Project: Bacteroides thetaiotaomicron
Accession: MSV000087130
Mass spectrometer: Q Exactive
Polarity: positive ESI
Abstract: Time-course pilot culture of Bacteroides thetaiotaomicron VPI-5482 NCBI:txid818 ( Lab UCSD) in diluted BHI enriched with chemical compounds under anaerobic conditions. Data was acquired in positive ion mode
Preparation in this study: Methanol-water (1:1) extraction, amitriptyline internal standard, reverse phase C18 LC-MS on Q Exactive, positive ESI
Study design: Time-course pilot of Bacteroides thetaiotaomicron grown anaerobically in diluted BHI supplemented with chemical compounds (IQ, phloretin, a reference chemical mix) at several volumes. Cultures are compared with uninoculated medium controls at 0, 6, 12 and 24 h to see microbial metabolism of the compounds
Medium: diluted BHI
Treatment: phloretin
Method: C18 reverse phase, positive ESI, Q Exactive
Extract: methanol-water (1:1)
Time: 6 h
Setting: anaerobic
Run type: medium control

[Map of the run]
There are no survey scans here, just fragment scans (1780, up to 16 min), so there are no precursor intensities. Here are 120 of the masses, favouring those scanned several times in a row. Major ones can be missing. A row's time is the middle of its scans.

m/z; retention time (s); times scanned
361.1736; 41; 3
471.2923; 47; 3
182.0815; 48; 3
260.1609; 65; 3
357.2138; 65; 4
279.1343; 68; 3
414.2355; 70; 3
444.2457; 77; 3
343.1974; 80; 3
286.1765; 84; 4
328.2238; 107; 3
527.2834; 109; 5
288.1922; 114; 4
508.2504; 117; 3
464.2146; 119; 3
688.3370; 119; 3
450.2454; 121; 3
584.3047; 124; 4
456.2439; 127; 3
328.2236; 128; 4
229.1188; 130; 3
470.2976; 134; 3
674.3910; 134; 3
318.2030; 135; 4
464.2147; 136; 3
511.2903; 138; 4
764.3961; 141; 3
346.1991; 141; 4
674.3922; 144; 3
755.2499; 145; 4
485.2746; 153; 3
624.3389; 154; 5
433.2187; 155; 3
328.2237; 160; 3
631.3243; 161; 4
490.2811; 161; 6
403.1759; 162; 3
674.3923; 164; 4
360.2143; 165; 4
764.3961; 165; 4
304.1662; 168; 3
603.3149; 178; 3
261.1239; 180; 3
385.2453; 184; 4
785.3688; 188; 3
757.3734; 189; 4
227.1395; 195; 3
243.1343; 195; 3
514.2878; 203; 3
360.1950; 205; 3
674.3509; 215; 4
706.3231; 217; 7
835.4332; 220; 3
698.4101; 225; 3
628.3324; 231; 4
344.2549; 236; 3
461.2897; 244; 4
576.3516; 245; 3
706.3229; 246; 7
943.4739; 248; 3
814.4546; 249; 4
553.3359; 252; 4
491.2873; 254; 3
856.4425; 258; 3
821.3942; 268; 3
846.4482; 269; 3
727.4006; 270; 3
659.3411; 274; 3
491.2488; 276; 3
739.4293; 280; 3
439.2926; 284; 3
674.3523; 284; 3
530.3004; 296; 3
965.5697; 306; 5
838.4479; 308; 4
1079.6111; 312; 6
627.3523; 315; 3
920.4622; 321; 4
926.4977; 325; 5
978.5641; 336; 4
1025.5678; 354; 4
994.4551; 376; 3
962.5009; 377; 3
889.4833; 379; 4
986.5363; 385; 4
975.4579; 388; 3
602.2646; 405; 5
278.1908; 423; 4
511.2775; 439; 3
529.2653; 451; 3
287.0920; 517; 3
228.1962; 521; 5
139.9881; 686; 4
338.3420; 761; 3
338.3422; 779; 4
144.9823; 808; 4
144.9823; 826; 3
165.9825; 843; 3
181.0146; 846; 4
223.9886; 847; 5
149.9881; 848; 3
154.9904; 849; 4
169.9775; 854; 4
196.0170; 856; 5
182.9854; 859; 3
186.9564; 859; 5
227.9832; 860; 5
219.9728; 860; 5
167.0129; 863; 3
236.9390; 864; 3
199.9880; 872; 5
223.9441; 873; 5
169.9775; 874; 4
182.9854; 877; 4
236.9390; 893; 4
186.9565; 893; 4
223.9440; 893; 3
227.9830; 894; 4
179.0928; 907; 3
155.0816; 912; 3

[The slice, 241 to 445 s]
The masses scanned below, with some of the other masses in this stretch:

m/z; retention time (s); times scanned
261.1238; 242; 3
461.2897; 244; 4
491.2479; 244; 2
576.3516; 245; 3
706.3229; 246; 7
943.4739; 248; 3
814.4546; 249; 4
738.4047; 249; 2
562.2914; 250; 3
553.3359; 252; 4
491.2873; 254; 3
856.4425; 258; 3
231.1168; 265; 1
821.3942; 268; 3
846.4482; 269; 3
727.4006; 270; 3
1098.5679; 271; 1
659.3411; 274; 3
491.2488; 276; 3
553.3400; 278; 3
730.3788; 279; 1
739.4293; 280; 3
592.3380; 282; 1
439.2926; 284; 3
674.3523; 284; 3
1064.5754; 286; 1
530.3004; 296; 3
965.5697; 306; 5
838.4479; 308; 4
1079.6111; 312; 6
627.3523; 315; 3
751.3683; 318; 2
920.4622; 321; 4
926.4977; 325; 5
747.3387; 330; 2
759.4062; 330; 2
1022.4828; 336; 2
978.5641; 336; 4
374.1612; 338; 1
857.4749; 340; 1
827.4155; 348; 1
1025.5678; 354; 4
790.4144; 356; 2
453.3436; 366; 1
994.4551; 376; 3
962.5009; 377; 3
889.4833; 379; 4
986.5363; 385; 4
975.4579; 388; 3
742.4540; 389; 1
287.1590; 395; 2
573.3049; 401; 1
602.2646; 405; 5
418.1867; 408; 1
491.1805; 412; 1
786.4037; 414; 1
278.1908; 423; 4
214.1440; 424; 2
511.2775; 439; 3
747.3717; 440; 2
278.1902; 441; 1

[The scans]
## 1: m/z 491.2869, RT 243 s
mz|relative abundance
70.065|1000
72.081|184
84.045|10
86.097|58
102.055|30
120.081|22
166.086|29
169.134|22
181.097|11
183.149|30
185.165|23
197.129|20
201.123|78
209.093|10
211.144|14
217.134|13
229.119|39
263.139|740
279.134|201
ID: Ion C25H39N4O6+, likely [M+H]+ of C25H38N4O6; structure open. Confidence 0.98.
Peak formulas, by exact mass:
70.065 = C4H8N+
72.081 = C4H10N+
86.097 = C5H12N+
201.123 = C9H17N2O3+
263.139 = C14H19N2O3+
279.134 = C14H19N2O4+

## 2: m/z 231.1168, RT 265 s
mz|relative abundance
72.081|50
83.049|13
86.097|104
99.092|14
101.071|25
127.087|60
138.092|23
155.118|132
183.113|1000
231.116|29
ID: Ion formula C10H19N2O2S+; adduct and structure open. Confidence 1.00.
Peak formulas, by exact mass:
72.081 = C4H10N+
86.097 = C5H12N+
127.087 = C6H11N2O+
155.118 = C8H15N2O+ (loss of C2H4OS)
183.113 = C9H15N2O2+ (loss of CH4S)
231.116 = C10H19N2O2S+ (precursor)

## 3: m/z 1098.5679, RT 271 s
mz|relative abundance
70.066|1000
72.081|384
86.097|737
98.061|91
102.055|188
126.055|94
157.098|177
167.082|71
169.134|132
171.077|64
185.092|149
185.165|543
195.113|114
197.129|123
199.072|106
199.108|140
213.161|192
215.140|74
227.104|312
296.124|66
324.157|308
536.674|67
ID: Ion C48H80N11O18+, likely [M+H]+ of C48H79N11O18; structure open. Confidence 0.75.
Peak formulas, by exact mass:
70.066 = C4H8N+
72.081 = C4H10N+
86.097 = C5H12N+
98.061 = C5H8NO+
102.055 = C4H8NO2+
126.055 = C6H8NO2+
157.098 = C7H13N2O2+
167.082 = C8H11N2O2+
169.134 = C9H17N2O+
171.077 = C7H11N2O3+
185.092 = C8H13N2O3+
185.165 = C10H21N2O+
195.113 = C10H15N2O2+
197.129 = C10H17N2O2+
199.072 = C8H11N2O4+
199.108 = C9H15N2O3+
213.161 = C11H21N2O2+
215.140 = C10H19N2O3+
296.124 = C13H18N3O5+

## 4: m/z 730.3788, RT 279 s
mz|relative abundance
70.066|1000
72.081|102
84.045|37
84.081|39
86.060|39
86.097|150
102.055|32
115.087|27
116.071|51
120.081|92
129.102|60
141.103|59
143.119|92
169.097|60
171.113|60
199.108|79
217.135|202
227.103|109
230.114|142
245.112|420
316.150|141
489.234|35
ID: Ion C35H52N7O10+, likely [M+H]+ of C35H51N7O10; structure open. Confidence 0.92.
Possible structures for C35H51N7O10 [M+H]+ (probability):
CC(C)CC(NC(=O)CN)C(=O)NC(C)C(=O)N1CCCC1C(=O)NC(Cc1ccccc1)C(=O)N1CCCC1C(=O)NC(CCC(=O)O)C(=O)O (in silico), p=0.15
something else, p=0.85
Peak formulas, by exact mass:
70.066 = C4H8N+
72.081 = C4H10N+
86.097 = C5H12N+
116.071 = C5H10NO2+
120.081 = C8H10N+
129.102 = C6H13N2O+
141.103 = C7H13N2O+
143.119 = C7H15N2O+
169.097 = C8H13N2O2+
171.113 = C8H15N2O2+
199.108 = C9H15N2O3+
217.135 = C13H17N2O+
227.103 = C10H15N2O4+
230.114 = C9H16N3O4+
245.112 = C8H15N5O4+•
316.150 = C13H22N3O6+

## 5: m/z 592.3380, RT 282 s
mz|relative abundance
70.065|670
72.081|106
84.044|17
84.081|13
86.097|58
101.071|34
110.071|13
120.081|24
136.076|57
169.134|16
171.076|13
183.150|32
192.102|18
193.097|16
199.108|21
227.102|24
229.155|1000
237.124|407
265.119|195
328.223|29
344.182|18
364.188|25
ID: Ion formula C29H46N5O8+; adduct and structure open. Confidence 0.99.
Peak formulas, by exact mass:
70.065 = C4H8N+
72.081 = C4H10N+
86.097 = C5H12N+
136.076 = C8H10NO+
229.155 = C11H21N2O3+
237.124 = C12H17N2O3+
265.119 = C13H17N2O4+

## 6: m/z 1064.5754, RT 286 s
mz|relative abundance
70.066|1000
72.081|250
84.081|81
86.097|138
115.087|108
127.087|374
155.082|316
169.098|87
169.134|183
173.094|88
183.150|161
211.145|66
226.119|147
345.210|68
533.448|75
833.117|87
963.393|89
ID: Low-mass fragments fit 169.134 C9H17N2O+, 169.098 C8H13N2O2+, 155.082 C7H11N2O2+, 127.087 C6H11N2O+, 115.087 C5H11N2O+, 86.097 C5H12N+, 84.081 C5H10N+, 72.081 C4H10N+, 70.066 C4H8N+.

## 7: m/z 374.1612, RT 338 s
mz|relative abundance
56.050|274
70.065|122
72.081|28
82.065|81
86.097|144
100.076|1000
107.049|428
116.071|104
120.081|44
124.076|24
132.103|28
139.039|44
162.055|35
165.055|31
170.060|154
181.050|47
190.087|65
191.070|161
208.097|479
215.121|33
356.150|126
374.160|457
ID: Ion C20H24NO6+; neutral C20H23NO6, RDBE 10; structure open.
Peak formulas, by exact mass:
56.050 = C3H6N+
70.065 = C4H8N+
82.065 = C5H8N+
86.097 = C5H12N+
100.076 = C5H10NO+
107.049 = C7H7O+
116.071 = C5H10NO2+
120.081 = C8H10N+
139.039 = C7H7O3+
170.060 = C11H8NO+
181.050 = C9H9O4+
190.087 = C11H12NO2+
191.070 = C11H11O3+
208.097 = C11H14NO3+
356.150 = C20H22NO5+ (loss of H2O)
374.160 = C20H24NO6+ (precursor)

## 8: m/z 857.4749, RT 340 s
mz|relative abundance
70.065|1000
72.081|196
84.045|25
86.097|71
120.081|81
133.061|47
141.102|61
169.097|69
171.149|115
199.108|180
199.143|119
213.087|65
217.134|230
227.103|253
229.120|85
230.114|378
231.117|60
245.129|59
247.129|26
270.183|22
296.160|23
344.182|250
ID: Ion formula C42H65N8O11+; adduct and structure open. Confidence 0.93.
Peak formulas, by exact mass:
70.065 = C4H8N+
72.081 = C4H10N+
86.097 = C5H12N+
120.081 = C8H10N+
133.061 = C4H9N2O3+
141.102 = C7H13N2O+
169.097 = C8H13N2O2+
171.149 = C9H19N2O+
199.108 = C9H15N2O3+
199.143 = C10H19N2O2+
213.087 = C9H13N2O4+
217.134 = C13H17N2O+
227.103 = C10H15N2O4+
230.114 = C9H16N3O4+
245.129 = C14H17N2O2+

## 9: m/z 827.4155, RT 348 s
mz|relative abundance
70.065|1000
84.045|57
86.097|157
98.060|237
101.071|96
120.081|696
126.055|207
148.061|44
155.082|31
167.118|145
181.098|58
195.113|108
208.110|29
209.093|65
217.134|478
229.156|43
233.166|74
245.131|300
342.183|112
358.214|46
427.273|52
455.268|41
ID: Low-mass fragments fit 167.118 C9H15N2O+, 126.055 C6H8NO2+, 120.081 C8H10N+, 101.071 C4H9N2O+, 98.060 C5H8NO+, 86.097 C5H12N+, 84.045 C4H6NO+, 70.065 C4H8N+.

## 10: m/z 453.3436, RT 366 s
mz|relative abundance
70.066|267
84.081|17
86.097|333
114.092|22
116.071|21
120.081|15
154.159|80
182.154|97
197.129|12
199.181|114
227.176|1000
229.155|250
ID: Ion formula C24H45N4O4+; adduct and structure open. Confidence 0.99.
Peak formulas, by exact mass:
70.066 = C4H8N+
86.097 = C5H12N+
154.159 = C10H20N+
182.154 = C11H20NO+
199.181 = C11H23N2O+
227.176 = C12H23N2O2+
229.155 = C11H21N2O3+

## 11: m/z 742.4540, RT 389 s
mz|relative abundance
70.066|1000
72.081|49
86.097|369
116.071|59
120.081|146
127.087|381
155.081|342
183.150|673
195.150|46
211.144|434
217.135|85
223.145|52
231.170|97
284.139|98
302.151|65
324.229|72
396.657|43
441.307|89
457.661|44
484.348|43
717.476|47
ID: Ion C38H60N7O8+, likely [M+H]+ of C38H59N7O8; structure open. Confidence 0.98.
Possible structures for C38H59N7O8 [M+H]+ (probability):
CCC(C)C(NC(=O)C(NC(=O)C1CCCN1C(=O)C(Cc1ccccc1)NC(=O)C1CCCN1C(=O)CN)C(C)CC)C(=O)NC(C(=O)O)C(C)C, p=0.48
CCC(C)C(NC(=O)C1CCCN1C(=O)C(Cc1ccccc1)NC(=O)C1CCCN1C(=O)CN)C(=O)NC(CC(C)C)C(=O)NC(C(=O)O)C(C)C, p=0.12
something else, p=0.40
Peak formulas, by exact mass:
70.066 = C4H8N+
72.081 = C4H10N+
86.097 = C5H12N+
116.071 = C5H10NO2+
120.081 = C8H10N+
127.087 = C6H11N2O+
155.081 = C7H11N2O2+
183.150 = C10H19N2O+
195.150 = C11H19N2O+
211.144 = C11H19N2O2+
223.145 = C12H19N2O2+
231.170 = C11H23N2O3+
284.139 = C16H18N3O2+
302.151 = C16H20N3O3+
324.229 = C17H30N3O3+
441.307 = C22H41N4O5+
484.348 = C24H46N5O5+

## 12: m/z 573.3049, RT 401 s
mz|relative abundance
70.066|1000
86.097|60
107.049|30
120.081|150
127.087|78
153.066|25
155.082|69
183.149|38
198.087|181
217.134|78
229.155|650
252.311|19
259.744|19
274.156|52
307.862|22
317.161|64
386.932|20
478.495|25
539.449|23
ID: Ion C28H41N6O7+, likely [M+H]+ of C28H40N6O7; structure open. Confidence 0.96.
Peak formulas, by exact mass:
70.066 = C4H8N+
86.097 = C5H12N+
120.081 = C8H10N+
127.087 = C6H11N2O+
155.082 = C7H11N2O2+
198.087 = C8H12N3O3+
217.134 = C13H17N2O+
229.155 = C11H21N2O3+
274.156 = C15H20N3O2+

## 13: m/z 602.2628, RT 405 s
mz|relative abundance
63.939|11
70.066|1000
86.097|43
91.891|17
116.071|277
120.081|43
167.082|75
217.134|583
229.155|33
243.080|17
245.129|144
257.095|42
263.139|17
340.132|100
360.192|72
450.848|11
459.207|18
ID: Ion C29H40N5O7S+, likely [M+H]+ of C29H39N5O7S; structure open. Confidence 0.99.
Possible structures for C29H39N5O7S [M+H]+ (probability):
CSCCC(NC(=O)C1CCC(=O)N1)C(=O)N1CCCC1C(=O)NC(Cc1ccccc1)C(=O)N1CCCC1C(=O)O (in silico), p=0.21
something else, p=0.79
Peak formulas, by exact mass:
70.066 = C4H8N+
86.097 = C5H12N+
116.071 = C5H10NO2+
120.081 = C8H10N+
167.082 = C8H11N2O2+
217.134 = C13H17N2O+
245.129 = C14H17N2O2+
340.132 = C15H22N3O4S+

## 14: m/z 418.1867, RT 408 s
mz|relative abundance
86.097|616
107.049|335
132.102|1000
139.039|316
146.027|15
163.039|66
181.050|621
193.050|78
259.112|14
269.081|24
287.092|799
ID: Ion formula C22H28NO7+; adduct and structure open. Confidence 0.94.
Peak formulas, by exact mass:
86.097 = C5H12N+
107.049 = C7H7O+
132.102 = C6H14NO2+
139.039 = C7H7O3+
163.039 = C9H7O3+
181.050 = C9H9O4+
193.050 = C10H9O4+
287.092 = C16H15O5+

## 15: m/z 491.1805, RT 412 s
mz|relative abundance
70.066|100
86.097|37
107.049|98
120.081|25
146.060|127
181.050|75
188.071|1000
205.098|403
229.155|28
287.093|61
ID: Low-mass fragments fit 107.049 C7H7O+, 70.066 C4H8N+.

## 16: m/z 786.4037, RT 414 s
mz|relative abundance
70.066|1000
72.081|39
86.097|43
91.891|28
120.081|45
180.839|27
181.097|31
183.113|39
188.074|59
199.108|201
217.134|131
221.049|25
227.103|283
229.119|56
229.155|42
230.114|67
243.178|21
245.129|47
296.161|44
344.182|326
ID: Ion formula C38H56N7O11+; adduct and structure open. Confidence 0.94.
Peak formulas, by exact mass:
70.066 = C4H8N+
86.097 = C5H12N+
120.081 = C8H10N+
199.108 = C9H15N2O3+
217.134 = C13H17N2O+
227.103 = C10H15N2O4+
229.119 = C10H17N2O4+
229.155 = C11H21N2O3+
230.114 = C9H16N3O4+
245.129 = C14H17N2O2+
344.182 = C15H26N3O6+

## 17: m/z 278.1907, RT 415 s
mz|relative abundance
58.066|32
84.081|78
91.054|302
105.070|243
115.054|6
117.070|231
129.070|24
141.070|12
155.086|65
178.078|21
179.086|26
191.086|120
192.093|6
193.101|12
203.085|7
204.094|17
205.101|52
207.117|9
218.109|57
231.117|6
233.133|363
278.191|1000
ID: [M+H]+, C20H23N, CN(C)CCC=C1c2ccccc2CCc2ccccc21, Amitriptyline [level 2].
Peak formulas, by exact mass:
58.066 = C3H8N+ dimethyliminium
84.081 = C5H10N+
91.054 = C7H7+ benzyl/tropylium
105.070 = C8H9+
115.054 = C9H7+
117.070 = C9H9+
129.070 = C10H9+
141.070 = C11H9+
155.086 = C12H11+
179.086 = C14H11+ (loss of C6H13N)
191.086 = C15H11+ (loss of C5H13N)
193.101 = C15H13+ (loss of C5H11N)
205.101 = C16H13+ (piece *C=C1c2ccccc2CCc2ccccc21)
207.117 = C16H15+ (piece *C=C1c2ccccc2CCc2ccccc21)
218.109 = C17H14+•
233.133 = C18H17+ (loss of C2H7N)
278.191 = C20H24N+ (precursor)

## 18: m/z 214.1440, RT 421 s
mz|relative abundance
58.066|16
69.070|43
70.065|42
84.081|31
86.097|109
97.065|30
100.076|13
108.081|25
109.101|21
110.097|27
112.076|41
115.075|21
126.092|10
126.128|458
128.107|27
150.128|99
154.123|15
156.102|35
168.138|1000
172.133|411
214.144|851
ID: Ion C11H20NO3+, likely [M+H]+ of C11H19NO3; structure open. Confidence 0.98.
Possible structures for C11H19NO3 [M+H]+ (probability):
4-methyl-2-[[(Z)-4-oxopent-2-en-2-yl]amino]pentanoic acid, CC(=O)C=C(C)NC(CC(C)C)C(=O)O, p=0.30
CCC(C)C(NC(C)=CC(C)=O)C(=O)O (in silico), p=0.03
something else, p=0.67
Peak formulas, by exact mass:
69.070 = C5H9+
70.065 = C4H8N+
86.097 = C5H12N+
112.076 = C6H10NO+
126.128 = C8H16N+ (loss of C3H4O3)
150.128 = C10H16N+ (loss of CH2O2 + H2O)
168.138 = C10H18NO+ (loss of CH2O2)
172.133 = C9H18NO2+ (loss of C2H2O)
214.144 = C11H20NO3+ (precursor)

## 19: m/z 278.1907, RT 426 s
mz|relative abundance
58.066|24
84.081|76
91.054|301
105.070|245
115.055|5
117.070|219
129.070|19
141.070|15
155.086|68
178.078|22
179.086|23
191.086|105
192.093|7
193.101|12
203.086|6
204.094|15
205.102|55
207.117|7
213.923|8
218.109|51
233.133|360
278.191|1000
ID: Putatively Amitriptyline (C20H23N, [M+H]+): CN(C)CCC=C1c2ccccc2CCc2ccccc21.
Peak formulas, by exact mass:
58.066 = C3H8N+ dimethyliminium
84.081 = C5H10N+
91.054 = C7H7+ benzyl/tropylium
105.070 = C8H9+
115.055 = C9H7+
117.070 = C9H9+
129.070 = C10H9+
141.070 = C11H9+
155.086 = C12H11+
179.086 = C14H11+ (loss of C6H13N)
191.086 = C15H11+ (loss of C5H13N)
193.101 = C15H13+ (loss of C5H11N)
205.102 = C16H13+ (piece *C=C1c2ccccc2CCc2ccccc21)
207.117 = C16H15+ (piece *C=C1c2ccccc2CCc2ccccc21)
218.109 = C17H14+•
233.133 = C18H17+ (loss of C2H7N)
278.191 = C20H24N+ (precursor)

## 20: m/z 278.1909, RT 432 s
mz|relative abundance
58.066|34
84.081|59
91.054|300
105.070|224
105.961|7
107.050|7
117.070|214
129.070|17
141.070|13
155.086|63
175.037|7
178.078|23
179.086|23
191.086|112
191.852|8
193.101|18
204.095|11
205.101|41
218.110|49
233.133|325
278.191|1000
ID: [M+H]+ of Amitriptyline (C20H23N); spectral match. CN(C)CCC=C1c2ccccc2CCc2ccccc21.
Peak formulas, by exact mass:
58.066 = C3H8N+ dimethyliminium
84.081 = C5H10N+
91.054 = C7H7+ benzyl/tropylium
105.070 = C8H9+
117.070 = C9H9+
129.070 = C10H9+
155.086 = C12H11+
179.086 = C14H11+ (loss of C6H13N)
191.086 = C15H11+ (loss of C5H13N)
193.101 = C15H13+ (loss of C5H11N)
205.101 = C16H13+ (piece *C=C1c2ccccc2CCc2ccccc21)
218.110 = C17H14+•
233.133 = C18H17+ (loss of C2H7N)
278.191 = C20H24N+ (precursor)

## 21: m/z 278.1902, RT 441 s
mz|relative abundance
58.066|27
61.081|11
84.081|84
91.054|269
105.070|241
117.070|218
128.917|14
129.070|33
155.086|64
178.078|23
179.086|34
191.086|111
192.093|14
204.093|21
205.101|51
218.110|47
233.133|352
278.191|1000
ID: C20H23N, seen as [M+H]+. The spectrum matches Amitriptyline, CN(C)CCC=C1c2ccccc2CCc2ccccc21 (MSI level 2).
Peak formulas, by exact mass:
58.066 = C3H8N+ dimethyliminium
84.081 = C5H10N+
91.054 = C7H7+ benzyl/tropylium
105.070 = C8H9+
117.070 = C9H9+
129.070 = C10H9+
155.086 = C12H11+
179.086 = C14H11+ (loss of C6H13N)
191.086 = C15H11+ (loss of C5H13N)
205.101 = C16H13+ (piece *C=C1c2ccccc2CCc2ccccc21)
218.110 = C17H14+•
233.133 = C18H17+ (loss of C2H7N)
278.191 = C20H24N+ (precursor)

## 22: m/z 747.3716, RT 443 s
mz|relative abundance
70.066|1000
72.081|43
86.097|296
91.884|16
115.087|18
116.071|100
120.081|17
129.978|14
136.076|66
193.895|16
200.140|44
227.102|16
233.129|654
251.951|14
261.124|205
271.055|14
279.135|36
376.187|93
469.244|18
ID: Ion formula C39H51N6O9+; adduct and structure open. Confidence 0.98.
Peak formulas, by exact mass:
70.066 = C4H8N+
72.081 = C4H10N+
86.097 = C5H12N+
116.071 = C5H10NO2+
136.076 = C8H10NO+
200.140 = C9H18N3O2+
233.129 = C13H17N2O2+
261.124 = C14H17N2O3+
376.187 = C19H26N3O5+

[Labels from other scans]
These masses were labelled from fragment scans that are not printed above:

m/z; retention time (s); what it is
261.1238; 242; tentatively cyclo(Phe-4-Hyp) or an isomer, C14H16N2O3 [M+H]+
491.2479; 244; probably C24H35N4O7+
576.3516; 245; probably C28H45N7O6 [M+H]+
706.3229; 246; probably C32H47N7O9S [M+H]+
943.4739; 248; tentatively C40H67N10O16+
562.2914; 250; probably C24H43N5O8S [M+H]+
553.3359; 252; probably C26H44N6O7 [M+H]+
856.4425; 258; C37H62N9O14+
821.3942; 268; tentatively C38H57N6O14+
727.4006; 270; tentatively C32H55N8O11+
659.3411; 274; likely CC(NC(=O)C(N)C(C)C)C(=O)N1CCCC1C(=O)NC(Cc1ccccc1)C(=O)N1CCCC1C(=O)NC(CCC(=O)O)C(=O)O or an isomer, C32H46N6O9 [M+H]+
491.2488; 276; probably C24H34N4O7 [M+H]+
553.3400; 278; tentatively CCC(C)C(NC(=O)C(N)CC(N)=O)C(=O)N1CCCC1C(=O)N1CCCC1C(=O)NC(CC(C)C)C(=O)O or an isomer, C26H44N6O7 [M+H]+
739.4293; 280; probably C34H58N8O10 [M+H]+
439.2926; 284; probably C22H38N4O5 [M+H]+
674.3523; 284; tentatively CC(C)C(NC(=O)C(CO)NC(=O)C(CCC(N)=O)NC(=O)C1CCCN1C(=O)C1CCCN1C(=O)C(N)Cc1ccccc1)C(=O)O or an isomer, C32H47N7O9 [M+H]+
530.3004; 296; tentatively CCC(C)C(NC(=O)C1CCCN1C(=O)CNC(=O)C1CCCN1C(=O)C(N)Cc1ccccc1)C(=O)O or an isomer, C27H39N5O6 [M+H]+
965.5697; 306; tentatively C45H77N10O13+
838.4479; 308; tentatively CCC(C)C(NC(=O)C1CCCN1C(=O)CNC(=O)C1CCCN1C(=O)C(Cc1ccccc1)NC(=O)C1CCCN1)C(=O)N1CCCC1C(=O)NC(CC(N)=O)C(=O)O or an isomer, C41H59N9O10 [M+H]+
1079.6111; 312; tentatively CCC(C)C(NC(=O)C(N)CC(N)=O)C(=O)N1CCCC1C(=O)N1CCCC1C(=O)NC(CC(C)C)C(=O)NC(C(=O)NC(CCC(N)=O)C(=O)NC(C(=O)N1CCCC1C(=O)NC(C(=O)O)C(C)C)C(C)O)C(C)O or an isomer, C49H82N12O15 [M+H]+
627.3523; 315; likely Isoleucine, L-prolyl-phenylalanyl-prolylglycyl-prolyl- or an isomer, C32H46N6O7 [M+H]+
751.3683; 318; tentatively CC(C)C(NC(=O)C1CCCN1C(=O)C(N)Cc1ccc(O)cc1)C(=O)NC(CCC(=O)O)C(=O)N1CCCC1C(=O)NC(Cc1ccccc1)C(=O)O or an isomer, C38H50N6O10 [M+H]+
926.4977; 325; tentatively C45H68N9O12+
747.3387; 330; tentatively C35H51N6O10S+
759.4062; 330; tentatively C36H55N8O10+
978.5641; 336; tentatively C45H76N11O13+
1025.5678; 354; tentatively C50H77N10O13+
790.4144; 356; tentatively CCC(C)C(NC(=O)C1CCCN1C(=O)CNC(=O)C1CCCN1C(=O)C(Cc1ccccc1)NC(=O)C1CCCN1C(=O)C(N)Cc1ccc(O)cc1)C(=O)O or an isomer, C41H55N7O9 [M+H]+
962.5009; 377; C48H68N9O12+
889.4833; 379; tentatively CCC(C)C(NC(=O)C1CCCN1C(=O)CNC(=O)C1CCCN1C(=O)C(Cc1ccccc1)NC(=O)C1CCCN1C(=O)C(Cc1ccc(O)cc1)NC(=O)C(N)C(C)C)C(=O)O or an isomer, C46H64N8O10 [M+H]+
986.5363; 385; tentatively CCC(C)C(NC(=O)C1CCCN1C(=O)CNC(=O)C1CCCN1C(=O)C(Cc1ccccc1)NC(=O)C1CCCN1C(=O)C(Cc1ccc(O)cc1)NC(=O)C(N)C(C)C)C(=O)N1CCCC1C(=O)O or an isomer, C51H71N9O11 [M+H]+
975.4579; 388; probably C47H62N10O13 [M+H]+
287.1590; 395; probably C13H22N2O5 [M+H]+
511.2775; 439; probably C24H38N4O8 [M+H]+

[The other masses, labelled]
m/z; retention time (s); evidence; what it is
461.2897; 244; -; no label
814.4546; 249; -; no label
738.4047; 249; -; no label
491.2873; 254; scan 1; probably C25H38N4O6 [M+H]+
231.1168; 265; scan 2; C10H19N2O2S+
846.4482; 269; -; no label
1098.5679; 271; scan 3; probably C48H79N11O18 [M+H]+
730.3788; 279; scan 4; probably C35H51N7O10 [M+H]+
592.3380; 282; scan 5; C29H46N5O8+
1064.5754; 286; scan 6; no label
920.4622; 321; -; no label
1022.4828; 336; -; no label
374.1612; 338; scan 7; C20H24NO6+
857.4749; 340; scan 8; C42H65N8O11+
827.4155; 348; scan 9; no label
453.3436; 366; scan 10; C24H45N4O4+
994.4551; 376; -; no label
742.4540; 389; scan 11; probably C38H59N7O8 [M+H]+
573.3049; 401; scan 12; probably C28H40N6O7 [M+H]+
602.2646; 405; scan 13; probably C29H39N5O7S [M+H]+
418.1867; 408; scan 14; C22H28NO7+
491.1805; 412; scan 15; no label
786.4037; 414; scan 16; C38H56N7O11+
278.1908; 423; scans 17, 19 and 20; putatively Amitriptyline, C20H23N [M+H]+
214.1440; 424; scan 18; probably C11H19NO3 [M+H]+
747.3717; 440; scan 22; C39H51N6O9+
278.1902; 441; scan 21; putatively Amitriptyline, C20H23N [M+H]+